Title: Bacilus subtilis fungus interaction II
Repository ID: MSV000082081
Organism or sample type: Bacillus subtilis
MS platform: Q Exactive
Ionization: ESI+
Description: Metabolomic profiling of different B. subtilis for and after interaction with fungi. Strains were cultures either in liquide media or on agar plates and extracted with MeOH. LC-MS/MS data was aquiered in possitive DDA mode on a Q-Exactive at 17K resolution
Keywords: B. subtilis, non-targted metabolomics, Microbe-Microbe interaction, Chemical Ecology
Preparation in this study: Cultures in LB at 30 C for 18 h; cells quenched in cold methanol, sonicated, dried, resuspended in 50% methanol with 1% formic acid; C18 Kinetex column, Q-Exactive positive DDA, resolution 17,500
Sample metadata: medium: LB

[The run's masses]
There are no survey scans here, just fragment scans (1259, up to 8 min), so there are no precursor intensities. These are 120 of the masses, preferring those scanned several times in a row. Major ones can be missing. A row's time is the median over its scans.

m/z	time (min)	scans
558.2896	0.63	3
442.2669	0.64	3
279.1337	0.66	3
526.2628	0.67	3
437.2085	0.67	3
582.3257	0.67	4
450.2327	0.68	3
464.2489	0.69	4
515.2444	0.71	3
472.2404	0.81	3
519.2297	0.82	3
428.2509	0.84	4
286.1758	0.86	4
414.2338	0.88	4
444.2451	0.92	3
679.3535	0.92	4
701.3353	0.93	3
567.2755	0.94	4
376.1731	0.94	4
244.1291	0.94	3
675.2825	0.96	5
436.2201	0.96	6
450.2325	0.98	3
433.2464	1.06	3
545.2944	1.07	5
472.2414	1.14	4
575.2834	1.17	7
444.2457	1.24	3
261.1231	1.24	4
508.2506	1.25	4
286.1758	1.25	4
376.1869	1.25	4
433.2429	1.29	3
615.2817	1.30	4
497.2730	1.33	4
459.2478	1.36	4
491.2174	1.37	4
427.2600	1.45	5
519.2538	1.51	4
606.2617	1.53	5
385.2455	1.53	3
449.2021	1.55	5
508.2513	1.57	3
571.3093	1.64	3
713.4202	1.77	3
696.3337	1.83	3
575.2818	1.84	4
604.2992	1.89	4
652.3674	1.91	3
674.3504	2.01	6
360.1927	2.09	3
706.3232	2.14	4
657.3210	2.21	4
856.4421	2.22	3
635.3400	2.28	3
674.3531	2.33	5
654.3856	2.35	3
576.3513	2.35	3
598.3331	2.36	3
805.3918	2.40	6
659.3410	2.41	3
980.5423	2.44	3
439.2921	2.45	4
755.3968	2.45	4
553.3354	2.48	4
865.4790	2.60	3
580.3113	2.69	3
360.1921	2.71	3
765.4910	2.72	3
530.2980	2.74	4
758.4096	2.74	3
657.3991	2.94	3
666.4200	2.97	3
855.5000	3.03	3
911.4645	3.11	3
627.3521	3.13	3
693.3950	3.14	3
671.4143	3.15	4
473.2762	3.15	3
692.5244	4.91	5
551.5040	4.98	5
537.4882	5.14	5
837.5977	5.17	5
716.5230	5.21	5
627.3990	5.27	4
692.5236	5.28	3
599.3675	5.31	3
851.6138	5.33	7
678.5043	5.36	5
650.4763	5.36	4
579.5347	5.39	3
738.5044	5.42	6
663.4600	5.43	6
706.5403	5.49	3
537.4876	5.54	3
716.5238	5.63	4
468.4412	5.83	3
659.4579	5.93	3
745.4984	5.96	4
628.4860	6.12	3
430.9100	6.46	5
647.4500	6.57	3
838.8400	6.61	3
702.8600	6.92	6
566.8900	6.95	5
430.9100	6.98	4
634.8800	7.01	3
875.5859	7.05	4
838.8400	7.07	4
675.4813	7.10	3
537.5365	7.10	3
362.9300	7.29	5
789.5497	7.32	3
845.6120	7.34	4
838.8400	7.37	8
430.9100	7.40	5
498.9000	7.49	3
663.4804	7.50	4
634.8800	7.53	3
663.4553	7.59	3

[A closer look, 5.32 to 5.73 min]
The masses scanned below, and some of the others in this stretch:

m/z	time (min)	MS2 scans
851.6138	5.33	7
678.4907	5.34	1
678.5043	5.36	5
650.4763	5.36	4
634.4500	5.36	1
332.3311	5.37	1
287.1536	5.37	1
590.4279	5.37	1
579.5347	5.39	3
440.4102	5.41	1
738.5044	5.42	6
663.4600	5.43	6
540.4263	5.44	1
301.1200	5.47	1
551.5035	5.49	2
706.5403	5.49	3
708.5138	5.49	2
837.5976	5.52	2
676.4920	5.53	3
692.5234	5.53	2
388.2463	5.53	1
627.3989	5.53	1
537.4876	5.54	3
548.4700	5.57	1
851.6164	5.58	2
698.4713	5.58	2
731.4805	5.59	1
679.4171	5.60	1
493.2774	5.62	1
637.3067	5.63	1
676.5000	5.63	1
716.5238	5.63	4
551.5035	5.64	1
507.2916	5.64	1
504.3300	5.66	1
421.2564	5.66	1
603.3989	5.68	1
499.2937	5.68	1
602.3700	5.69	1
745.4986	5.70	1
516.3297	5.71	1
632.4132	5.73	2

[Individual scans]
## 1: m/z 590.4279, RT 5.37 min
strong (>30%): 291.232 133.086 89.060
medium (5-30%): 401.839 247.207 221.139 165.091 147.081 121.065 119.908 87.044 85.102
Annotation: Tentatively CCCCCCCCCc1ccc(OCCOCCOCCOCCOCCOCCOCCOCCO)cc1 or a related isomer (C31H56O9, [M+NH4]+). (p = 0.52). Class: Phenol ethers.
Chance of each structure for C31H56O9 [M+NH4]+:
  CCCCCCCCCc1ccc(OCCOCCOCCOCCOCCOCCOCCOCCO)cc1, p=0.30
  CCCCCCC(C)(C)c1ccc(OCCOCCOCCOCCOCCOCCOCCOCCO)cc1, p=0.20
  other, p=0.50
Peak formulas, by exact mass:
  291.232 C19H31O2+
  247.207 C17H27O+
  165.091 C10H13O2+
  147.081 C10H11O+
  121.065 C8H9O+
  87.044 C4H7O2+
  85.102 C6H13+

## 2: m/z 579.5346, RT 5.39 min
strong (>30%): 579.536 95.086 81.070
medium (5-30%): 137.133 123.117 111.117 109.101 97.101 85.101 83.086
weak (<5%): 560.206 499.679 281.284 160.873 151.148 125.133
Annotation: Ion C37H71O4+, likely [M+H-H2O]+ of C37H72O5; structure open. (p = 0.86). Class: Glycerolipids.
Peak formulas, by exact mass:
  579.536 precursor
  281.284 C19H37O+
  151.148 C11H19+
  137.133 C10H17+
  125.133 C9H17+
  123.117 C9H15+
  111.117 C8H15+
  109.101 C8H13+
  97.101 C7H13+
  95.086 C7H11+
  85.101 C6H13+
  83.086 C6H11+
  81.070 C6H9+

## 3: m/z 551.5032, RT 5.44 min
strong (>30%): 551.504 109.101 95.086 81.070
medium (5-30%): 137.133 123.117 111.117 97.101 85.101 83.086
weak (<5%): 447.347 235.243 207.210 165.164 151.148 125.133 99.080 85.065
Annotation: Ion formula probably C35H67O4+. (p = 0.70). Class: Glycerolipids.
Peak formulas, by exact mass:
  551.504 precursor
  151.148 C11H19+
  137.133 C10H17+
  125.133 C9H17+
  123.117 C9H15+
  111.117 C8H15+
  109.101 C8H13+
  97.101 C7H13+
  95.086 C7H11+
  85.101 C6H13+
  83.086 C6H11+
  81.070 C6H9+

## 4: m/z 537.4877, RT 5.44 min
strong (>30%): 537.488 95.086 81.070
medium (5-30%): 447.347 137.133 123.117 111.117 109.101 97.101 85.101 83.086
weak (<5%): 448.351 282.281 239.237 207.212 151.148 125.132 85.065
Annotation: By mass alone: 151.148 C11H19+, 125.132 C9H17+, 123.117 C9H15+, 111.117 C8H15+, 97.101 C7H13+, 85.101 C6H13+, 83.086 C6H11+, 81.070 C6H9+. Candidate ion formulas, none certain: C34H65O4+, score 0.49. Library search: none.

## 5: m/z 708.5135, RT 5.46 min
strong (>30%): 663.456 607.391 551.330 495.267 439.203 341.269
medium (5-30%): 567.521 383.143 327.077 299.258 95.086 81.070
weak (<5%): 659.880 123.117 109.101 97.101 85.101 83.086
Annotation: Mass differences fit C2H7N to 663.456. By mass alone: 95.086 C7H11+, 81.070 C6H9+. No confident formula. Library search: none.

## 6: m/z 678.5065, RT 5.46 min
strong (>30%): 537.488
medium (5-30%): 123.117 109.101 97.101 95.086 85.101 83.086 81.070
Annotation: PE 31:0, C36H72NO8P, [M+H]+; phosphatidylethanolamine by its class-specific fragments.
Peak formulas, by exact mass:
  537.488 C34H65O4+
  123.117 C9H15+
  109.101 C8H13+
  97.101 C7H13+
  95.086 C7H11+
  85.101 C6H13+
  83.086 C6H11+
  81.070 C6H9+

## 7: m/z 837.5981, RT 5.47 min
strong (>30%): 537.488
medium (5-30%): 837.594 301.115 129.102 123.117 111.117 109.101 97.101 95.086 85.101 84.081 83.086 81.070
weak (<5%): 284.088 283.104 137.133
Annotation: Ion C43H86N2O11P+, likely [M+H]+ of C43H85N2O11P; structure open. (p = 0.82). Class: Glycerophospholipids.
Chance of each structure for C43H85N2O11P [M+H]+:
  CCCCCCCCCCCCCCCC(=O)OC(COC(=O)CCCCCCCCCCCCCC)COP(=O)(O)OCC(O)COC(=O)C(N)CCCCN, p=0.17
  CCCCCCCCCCCCCCCC(=O)OCC(COP(=O)(O)OCC(O)COC(=O)C(N)CCCCN)OC(=O)CCCCCCCCCCCCCC (in silico), p=0.06
  other, p=0.77
Peak formulas, by exact mass:
  837.594 precursor
  137.133 C10H17+
  129.102 C6H13N2O+
  123.117 C9H15+
  111.117 C8H15+
  109.101 C8H13+
  97.101 C7H13+
  95.086 C7H11+
  85.101 C6H13+
  84.081 C5H10N+
  83.086 C6H11+
  81.070 C6H9+

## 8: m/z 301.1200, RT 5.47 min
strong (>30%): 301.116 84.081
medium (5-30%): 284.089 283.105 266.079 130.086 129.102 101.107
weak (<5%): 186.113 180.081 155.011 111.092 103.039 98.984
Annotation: By mass alone: 101.107 C5H13N2+, 84.081 C5H10N+. Commonly read as 84.081 (lysine or pipecolate immonium), though other structures fit. No confident formula. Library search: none.

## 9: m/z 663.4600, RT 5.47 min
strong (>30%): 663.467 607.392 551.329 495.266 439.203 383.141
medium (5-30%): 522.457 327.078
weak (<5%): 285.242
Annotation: [M+H]+ of Tris(2,4-di-tert-butylphenyl)phosphate (C42H63O4P); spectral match. CC(C)(C)c1ccc(OP(=O)(Oc2ccc(C(C)(C)C)cc2C(C)(C)C)Oc2ccc(C(C)(C)C)cc2C(C)(C)C)c(C(C)(C)C)c1. Belongs to Organic acids and derivatives > Organic phosphoric acids and derivatives.
Peak formulas, by exact mass:
  607.392 C38H56O4P+
  551.329 C34H48O4P+
  495.266 C30H40O4P+
  439.203 C26H32O4P+
  383.141 C22H24O4P+

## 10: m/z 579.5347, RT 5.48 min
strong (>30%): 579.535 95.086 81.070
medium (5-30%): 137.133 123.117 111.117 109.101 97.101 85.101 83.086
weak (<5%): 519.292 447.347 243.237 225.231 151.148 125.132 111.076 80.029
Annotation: Ion C37H71O4+, likely [M+H-H2O]+ of C37H72O5; structure open. (p = 0.85). Class: Glycerolipids.
Peak formulas, by exact mass:
  579.535 precursor
  151.148 C11H19+
  137.133 C10H17+
  125.132 C9H17+
  123.117 C9H15+
  111.117 C8H15+
  109.101 C8H13+
  97.101 C7H13+
  95.086 C7H11+
  85.101 C6H13+
  83.086 C6H11+
  81.070 C6H9+

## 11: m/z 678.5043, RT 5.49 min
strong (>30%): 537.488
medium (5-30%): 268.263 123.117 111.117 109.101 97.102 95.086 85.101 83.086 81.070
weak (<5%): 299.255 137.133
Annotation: [M+H]+ of PE 31:0, C36H72NO8P (rule-based lipid annotation).
Peak formulas, by exact mass:
  537.488 C34H65O4+
  268.263 C17H34NO+
  137.133 C10H17+
  123.117 C9H15+
  111.117 C8H15+
  109.101 C8H13+
  97.102 C7H13+
  95.086 C7H11+
  85.101 C6H13+
  83.086 C6H11+
  81.070 C6H9+

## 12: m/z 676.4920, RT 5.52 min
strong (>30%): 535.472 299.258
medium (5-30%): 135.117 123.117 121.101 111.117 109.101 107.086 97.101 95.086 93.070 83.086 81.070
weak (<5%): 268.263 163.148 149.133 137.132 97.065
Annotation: phosphatidylethanolamine; PE 31:1; C36H70NO8P; [M+H]+.
Peak formulas, by exact mass:
  535.472 C34H63O4+
  299.258 C18H35O3+
  268.263 C17H34NO+
  163.148 C12H19+
  149.133 C11H17+
  137.132 C10H17+
  135.117 C10H15+
  123.117 C9H15+
  121.101 C9H13+
  111.117 C8H15+
  109.101 C8H13+
  107.086 C8H11+
  97.101 C7H13+
  97.065 C6H9O+
  95.086 C7H11+
  93.070 C7H9+
  83.086 C6H11+
  81.070 C6H9+

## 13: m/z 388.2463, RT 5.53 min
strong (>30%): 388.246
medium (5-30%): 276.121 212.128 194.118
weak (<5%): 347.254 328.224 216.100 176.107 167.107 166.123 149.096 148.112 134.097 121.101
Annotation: Mass differences fit C2H4O2 to 328.224. By mass alone: 148.112 C10H14N+, 134.097 C9H12N+. Candidate ion formulas, none certain: C23H34NO4+, score 0.14. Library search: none.

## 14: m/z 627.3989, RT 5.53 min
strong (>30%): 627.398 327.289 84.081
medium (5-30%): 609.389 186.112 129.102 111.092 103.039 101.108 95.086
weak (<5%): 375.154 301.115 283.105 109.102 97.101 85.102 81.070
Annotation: By mass alone: 103.039 C4H7O3+, 101.108 C5H13N2+, 95.086 C7H11+, 84.081 C5H10N+. Commonly read as 84.081 (lysine or pipecolate immonium), though other structures fit. Candidate ion formulas, none certain: C29H60N2O10P+, score 0.37; C31H55N4O9+, score 0.17; C36H55N2O7+, score 0.11. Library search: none.

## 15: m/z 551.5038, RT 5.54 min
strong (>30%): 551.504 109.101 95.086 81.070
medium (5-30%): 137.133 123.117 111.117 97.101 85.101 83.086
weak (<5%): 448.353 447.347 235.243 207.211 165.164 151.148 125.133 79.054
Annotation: Ion formula probably C35H67O4+. (p = 0.70). Class: Glycerolipids.
Peak formulas, by exact mass:
  551.504 precursor
  151.148 C11H19+
  137.133 C10H17+
  125.133 C9H17+
  123.117 C9H15+
  111.117 C8H15+
  109.101 C8H13+
  97.101 C7H13+
  95.086 C7H11+
  85.101 C6H13+
  83.086 C6H11+
  81.070 C6H9+

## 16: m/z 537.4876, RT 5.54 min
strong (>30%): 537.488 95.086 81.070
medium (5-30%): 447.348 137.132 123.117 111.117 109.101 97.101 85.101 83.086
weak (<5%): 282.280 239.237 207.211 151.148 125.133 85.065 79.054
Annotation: By mass alone: 125.133 C9H17+, 123.117 C9H15+, 111.117 C8H15+, 97.101 C7H13+, 85.101 C6H13+, 83.086 C6H11+, 81.070 C6H9+. Candidate ion formulas, none certain: C34H65O4+, score 0.48. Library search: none.

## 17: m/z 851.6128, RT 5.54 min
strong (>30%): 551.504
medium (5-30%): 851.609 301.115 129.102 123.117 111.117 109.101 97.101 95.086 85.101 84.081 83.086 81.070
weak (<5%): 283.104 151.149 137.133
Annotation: Ion C44H88N2O11P+, likely [M+H]+ of C44H87N2O11P; structure open. (p = 0.91). Class: Glycerophospholipids.
Chance of each structure for C44H87N2O11P [M+H]+:
  CCC(C)CCCCCCCCCCCCC(=O)OCC(COP(=O)(O)OCC(O)COC(=O)C(N)CCCCN)OC(=O)CCCCCCCCCCC(C)CC, p=0.29
  CCCCCCCCCCCCCCCC(=O)OCC(COP(=O)(O)OCC(O)COC(=O)C(N)CCCCN)OC(=O)CCCCCCCCCCCCCCC, p=0.17
  CCCCCCCCCCCCCCCCC(=O)OCC(COP(=O)(O)OCC(O)COC(=O)C(N)CCCCN)OC(=O)CCCCCCCCCCCCCC, p=0.13
  other, p=0.41
Peak formulas, by exact mass:
  851.609 precursor
  137.133 C10H17+
  129.102 C6H13N2O+
  123.117 C9H15+
  111.117 C8H15+
  109.101 C8H13+
  97.101 C7H13+
  95.086 C7H11+
  85.101 C6H13+
  84.081 C5H10N+
  83.086 C6H11+
  81.070 C6H9+

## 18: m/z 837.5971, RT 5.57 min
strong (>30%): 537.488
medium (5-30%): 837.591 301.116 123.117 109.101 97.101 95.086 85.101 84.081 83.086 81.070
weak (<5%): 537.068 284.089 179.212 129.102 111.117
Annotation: Ion C43H86N2O11P+, likely [M+H]+ of C43H85N2O11P; structure open. (p = 0.82). Class: Glycerophospholipids.
Chance of each structure for C43H85N2O11P [M+H]+:
  CCCCCCCCCCCCCCCC(=O)OC(COC(=O)CCCCCCCCCCCCCC)COP(=O)(O)OCC(O)COC(=O)C(N)CCCCN, p=0.17
  CCCCCCCCCCCCCCCC(=O)OCC(COP(=O)(O)OCC(O)COC(=O)C(N)CCCCN)OC(=O)CCCCCCCCCCCCCC (in silico), p=0.06
  other, p=0.77
Peak formulas, by exact mass:
  837.591 precursor
  123.117 C9H15+
  109.101 C8H13+
  97.101 C7H13+
  95.086 C7H11+
  85.101 C6H13+
  84.081 C5H10N+
  83.086 C6H11+
  81.070 C6H9+

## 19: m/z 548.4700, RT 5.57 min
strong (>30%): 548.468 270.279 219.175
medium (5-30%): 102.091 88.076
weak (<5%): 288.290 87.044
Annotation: Candidate ion formulas, none certain: C34H62NO4+, score 0.62; C31H66NO4S+, score 0.10. Under C34H62NO4+: fragments: 288.290 C17H38NO2+, 270.279 C17H36NO+, 219.175 C15H23O+, 87.044 C4H7O2+. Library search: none.

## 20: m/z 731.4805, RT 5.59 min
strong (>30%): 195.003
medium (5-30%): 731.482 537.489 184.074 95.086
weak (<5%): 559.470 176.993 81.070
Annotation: Ion formula probably C37H73NaO10P+.
Peak formulas, by exact mass:
  731.482 precursor
  195.003 C3H9NaO6P+
  176.993 C3H7NaO5P+
  95.086 C7H11+

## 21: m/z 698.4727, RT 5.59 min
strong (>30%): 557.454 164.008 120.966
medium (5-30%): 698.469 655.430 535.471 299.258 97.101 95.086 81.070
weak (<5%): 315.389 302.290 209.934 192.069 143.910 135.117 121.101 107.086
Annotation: Appears at about the same time as scan 12, and the two masses fit one molecule, C36H70NO8P, as [M+H]+ there and [M+Na]+ here. So this ion is probably C36H70NNaO8P+.
Peak formulas, by exact mass:
  698.469 precursor
  655.430 C34H65NaO8P+
  557.454 C34H62NaO4+
  299.258 C18H35O3+
  164.008 C2H8NNaO4P+
  121.101 C9H13+
  97.101 C7H13+
  95.086 C7H11+
  81.070 C6H9+

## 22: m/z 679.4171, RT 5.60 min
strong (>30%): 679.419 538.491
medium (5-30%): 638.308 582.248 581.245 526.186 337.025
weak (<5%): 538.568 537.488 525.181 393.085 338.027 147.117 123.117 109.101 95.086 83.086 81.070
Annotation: By mass alone: 109.101 C8H13+, 95.086 C7H11+, 83.086 C6H11+, 81.070 C6H9+. No confident formula. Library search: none.

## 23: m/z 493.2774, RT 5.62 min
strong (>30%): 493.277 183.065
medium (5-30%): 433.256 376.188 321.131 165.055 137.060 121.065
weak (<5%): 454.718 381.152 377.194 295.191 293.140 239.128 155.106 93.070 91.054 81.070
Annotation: Ion C25H42NaO8+, likely [M+Na]+ of C25H42O8; structure open. (p = 0.77).
Peak formulas, by exact mass:
  493.277 precursor
  433.256 C23H38NaO6+
  381.152 C17H26NaO8+
  321.131 C15H22NaO6+
  239.128 C13H19O4+
  183.065 C9H11O4+
  165.055 C9H9O3+
  137.060 C8H9O2+
  121.065 C8H9O+
  93.070 C7H9+
  91.054 C7H7+

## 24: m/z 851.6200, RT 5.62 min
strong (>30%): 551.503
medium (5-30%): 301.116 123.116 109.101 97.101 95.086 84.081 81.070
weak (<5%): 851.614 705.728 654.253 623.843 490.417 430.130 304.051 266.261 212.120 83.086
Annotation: Ion C44H88N2O11P+, likely [M+H]+ of C44H87N2O11P; structure open. (p = 0.89). Class: Glycerophospholipids.
Chance of each structure for C44H87N2O11P [M+H]+:
  CCC(C)CCCCCCCCCCCCC(=O)OCC(COP(=O)(O)OCC(O)COC(=O)C(N)CCCCN)OC(=O)CCCCCCCCCCC(C)CC, p=0.29
  CCCCCCCCCCCCCCCC(=O)OCC(COP(=O)(O)OCC(O)COC(=O)C(N)CCCCN)OC(=O)CCCCCCCCCCCCCCC, p=0.17
  CCCCCCCCCCCCCCCCC(=O)OCC(COP(=O)(O)OCC(O)COC(=O)C(N)CCCCN)OC(=O)CCCCCCCCCCCCCC, p=0.13
  other, p=0.41
Peak formulas, by exact mass:
  851.614 precursor
  123.116 C9H15+
  109.101 C8H13+
  97.101 C7H13+
  95.086 C7H11+
  84.081 C5H10N+
  83.086 C6H11+
  81.070 C6H9+

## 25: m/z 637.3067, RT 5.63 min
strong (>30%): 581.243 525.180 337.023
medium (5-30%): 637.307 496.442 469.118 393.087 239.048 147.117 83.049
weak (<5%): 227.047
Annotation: [M+H]+ of C33H50O8P2; best candidate, uncertain: CC(C)(C)c1ccc(OP2(=O)OCC3(CO2)COP(=O)(Oc2ccc(C(C)(C)C)cc2C(C)(C)C)OC3)c(C(C)(C)C)c1. (p = 0.65). Class: Organic phosphoric acids and derivatives.
Chance of each structure for C33H50O8P2 [M+H]+:
  CC(C)(C)c1ccc(OP2(=O)OCC3(CO2)COP(=O)(Oc2ccc(C(C)(C)C)cc2C(C)(C)C)OC3)c(C(C)(C)C)c1, p=0.65
  other, p=0.35
Peak formulas, by exact mass:
  637.307 precursor
  581.243 C29H43O8P2+
  525.180 C25H35O8P2+
  469.118 C21H27O8P2+
  393.087 C15H23O8P2+
  147.117 C11H15+
  83.049 C5H7O+

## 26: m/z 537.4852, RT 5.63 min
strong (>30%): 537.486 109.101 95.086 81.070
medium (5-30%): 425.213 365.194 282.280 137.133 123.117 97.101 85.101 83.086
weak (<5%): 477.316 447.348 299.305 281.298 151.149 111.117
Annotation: By mass alone: 151.149 C11H19+, 137.133 C10H17+, 111.117 C8H15+, 97.101 C7H13+, 85.101 C6H13+, 83.086 C6H11+, 81.070 C6H9+. No confident formula. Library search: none.

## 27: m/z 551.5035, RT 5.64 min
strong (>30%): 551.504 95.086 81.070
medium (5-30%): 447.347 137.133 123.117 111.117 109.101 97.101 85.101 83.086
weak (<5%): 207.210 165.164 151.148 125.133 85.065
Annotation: Ion formula probably C35H67O4+. (p = 0.70). Class: Glycerolipids.
Peak formulas, by exact mass:
  551.504 precursor
  165.164 C12H21+
  151.148 C11H19+
  137.133 C10H17+
  125.133 C9H17+
  123.117 C9H15+
  111.117 C8H15+
  109.101 C8H13+
  97.101 C7H13+
  95.086 C7H11+
  85.101 C6H13+
  83.086 C6H11+
  81.070 C6H9+

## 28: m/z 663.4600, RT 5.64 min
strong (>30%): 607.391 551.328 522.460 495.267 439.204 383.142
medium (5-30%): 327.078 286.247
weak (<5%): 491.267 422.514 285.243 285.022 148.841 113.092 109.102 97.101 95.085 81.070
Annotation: [M+H]+ of C42H63O4P; best candidate, uncertain: Tris(2,4-di-tert-butylphenyl)phosphate, CC(C)(C)c1ccc(OP(=O)(Oc2ccc(C(C)(C)C)cc2C(C)(C)C)Oc2ccc(C(C)(C)C)cc2C(C)(C)C)c(C(C)(C)C)c1. This scan alone may not settle the call. (p = 0.58).
Chance of each structure for C42H63O4P [M+H]+:
  Tris(2,4-di-tert-butylphenyl)phosphate, CC(C)(C)c1ccc(OP(=O)(Oc2ccc(C(C)(C)C)cc2C(C)(C)C)Oc2ccc(C(C)(C)C)cc2C(C)(C)C)c(C(C)(C)C)c1, p=0.58
  tris(3,5-ditert-butylphenyl) phosphate, CC(C)(C)c1cc(OP(=O)(Oc2cc(C(C)(C)C)cc(C(C)(C)C)c2)Oc2cc(C(C)(C)C)cc(C(C)(C)C)c2)cc(C(C)(C)C)c1, p=0.03
  other, p=0.39
Peak formulas, by exact mass:
  607.391 C38H56O4P+
  551.328 C34H48O4P+
  495.267 C30H40O4P+
  439.204 C26H32O4P+
  383.142 C22H24O4P+
  95.085 C7H11+

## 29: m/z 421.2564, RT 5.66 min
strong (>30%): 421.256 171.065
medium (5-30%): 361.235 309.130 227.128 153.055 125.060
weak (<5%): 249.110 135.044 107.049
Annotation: Ion C22H38NaO6+, likely [M+Na]+ of C22H38O6; structure open. (p = 0.77).
Peak formulas, by exact mass:
  421.256 precursor
  361.235 C20H34NaO4+
  309.130 C14H22NaO6+
  249.110 C12H18NaO4+
  227.128 C12H19O4+
  171.065 C8H11O4+
  153.055 C8H9O3+
  135.044 C8H7O2+
  125.060 C7H9O2+

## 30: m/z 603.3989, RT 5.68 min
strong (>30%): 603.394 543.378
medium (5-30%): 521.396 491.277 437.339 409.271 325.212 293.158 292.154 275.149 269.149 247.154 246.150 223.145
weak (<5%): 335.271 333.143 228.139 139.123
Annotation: Ion C32H56N2NaO7+, likely [M+Na]+ of C32H56N2O7; structure open. This scan alone may not settle the call. (p = 0.75).
Peak formulas, by exact mass:
  603.394 precursor
  543.378 C30H52N2NaO5+
  491.277 C24H40N2NaO7+
  333.143 C15H22N2NaO5+
  293.158 C13H25O7+
  247.154 C12H23O5+
  246.150 C15H20NO2+
  228.139 C15H18NO+
  139.123 C8H15N2+

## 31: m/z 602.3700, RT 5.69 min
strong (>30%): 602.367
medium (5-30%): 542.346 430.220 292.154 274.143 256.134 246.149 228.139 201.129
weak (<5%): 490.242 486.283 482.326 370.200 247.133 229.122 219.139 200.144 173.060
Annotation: Mass differences fit C2H4O2 to 542.346. Candidate ion formulas, none certain: C34H52NO8+, score 0.16. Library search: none.

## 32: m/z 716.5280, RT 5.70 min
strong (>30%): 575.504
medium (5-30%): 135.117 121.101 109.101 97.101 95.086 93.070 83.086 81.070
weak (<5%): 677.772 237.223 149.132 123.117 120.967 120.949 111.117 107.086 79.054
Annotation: Ion formula probably C39H75NO8P+. This scan alone may not settle the call. (p = 0.79).
Peak formulas, by exact mass:
  575.504 C37H67O4+
  135.117 C10H15+
  121.101 C9H13+
  109.101 C8H13+
  97.101 C7H13+
  95.086 C7H11+
  93.070 C7H9+
  83.086 C6H11+
  81.070 C6H9+

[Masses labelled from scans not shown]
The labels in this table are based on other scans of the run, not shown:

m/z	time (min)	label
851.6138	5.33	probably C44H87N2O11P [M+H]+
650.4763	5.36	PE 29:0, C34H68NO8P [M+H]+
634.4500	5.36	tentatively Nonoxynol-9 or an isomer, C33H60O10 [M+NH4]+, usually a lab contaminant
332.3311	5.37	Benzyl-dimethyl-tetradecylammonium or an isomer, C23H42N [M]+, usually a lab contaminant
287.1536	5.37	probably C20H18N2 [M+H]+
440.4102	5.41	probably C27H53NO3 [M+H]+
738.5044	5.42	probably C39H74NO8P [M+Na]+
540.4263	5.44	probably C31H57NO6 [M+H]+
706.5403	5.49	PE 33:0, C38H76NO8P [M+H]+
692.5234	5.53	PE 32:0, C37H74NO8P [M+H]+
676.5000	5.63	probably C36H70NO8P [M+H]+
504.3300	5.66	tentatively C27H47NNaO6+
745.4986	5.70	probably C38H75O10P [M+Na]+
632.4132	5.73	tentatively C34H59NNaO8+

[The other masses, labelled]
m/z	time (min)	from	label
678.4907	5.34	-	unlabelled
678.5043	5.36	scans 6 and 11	PE 31:0, C36H72NO8P [M+H]+
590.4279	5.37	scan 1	tentatively CCCCCCCCCc1ccc(OCCOCCOCCOCCOCCOCCOCCOCCO)cc1 or an isomer, C31H56O9 [M+NH4]+, usually a lab contaminant
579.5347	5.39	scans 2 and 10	probably C37H72O5 [M+H-H2O]+
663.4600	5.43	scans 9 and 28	putatively Tris(2,4-di-tert-butylphenyl)phosphate, C42H63O4P [M+H]+, usually a lab contaminant
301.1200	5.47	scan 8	unlabelled
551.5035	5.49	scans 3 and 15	tentatively C35H67O4+
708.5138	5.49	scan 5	unlabelled
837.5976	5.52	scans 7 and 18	probably C43H85N2O11P [M+H]+
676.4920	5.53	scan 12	PE 31:1, C36H70NO8P [M+H]+
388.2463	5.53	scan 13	unlabelled
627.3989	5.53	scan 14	unlabelled
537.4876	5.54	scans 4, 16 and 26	unlabelled
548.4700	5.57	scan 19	unlabelled
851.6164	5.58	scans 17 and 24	probably C44H87N2O11P [M+H]+
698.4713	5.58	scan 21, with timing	probably [M+Na]+ of the molecule that gives 676.4920 (PE 31:1)
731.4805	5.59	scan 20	tentatively C37H73NaO10P+
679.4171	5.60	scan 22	unlabelled
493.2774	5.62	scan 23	probably C25H42O8 [M+Na]+
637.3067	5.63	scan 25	tentatively CC(C)(C)c1ccc(OP2(=O)OCC3(CO2)COP(=O)(Oc2ccc(C(C)(C)C)cc2C(C)(C)C)OC3)c(C(C)(C)C)c1, C33H50O8P2 [M+H]+, usually a lab contaminant
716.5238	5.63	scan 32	tentatively C39H75NO8P+
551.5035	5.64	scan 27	tentatively C35H67O4+
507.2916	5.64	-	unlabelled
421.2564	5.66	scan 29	probably C22H38O6 [M+Na]+
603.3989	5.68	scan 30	probably C32H56N2O7 [M+Na]+
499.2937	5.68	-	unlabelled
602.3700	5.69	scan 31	unlabelled
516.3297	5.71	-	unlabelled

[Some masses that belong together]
- At 5.53 min, 2 masses probably come from one molecule, PE 31:1 (C36H70NO8P): 676.4920 [M+H]+ and 698.4713 [M+Na]+.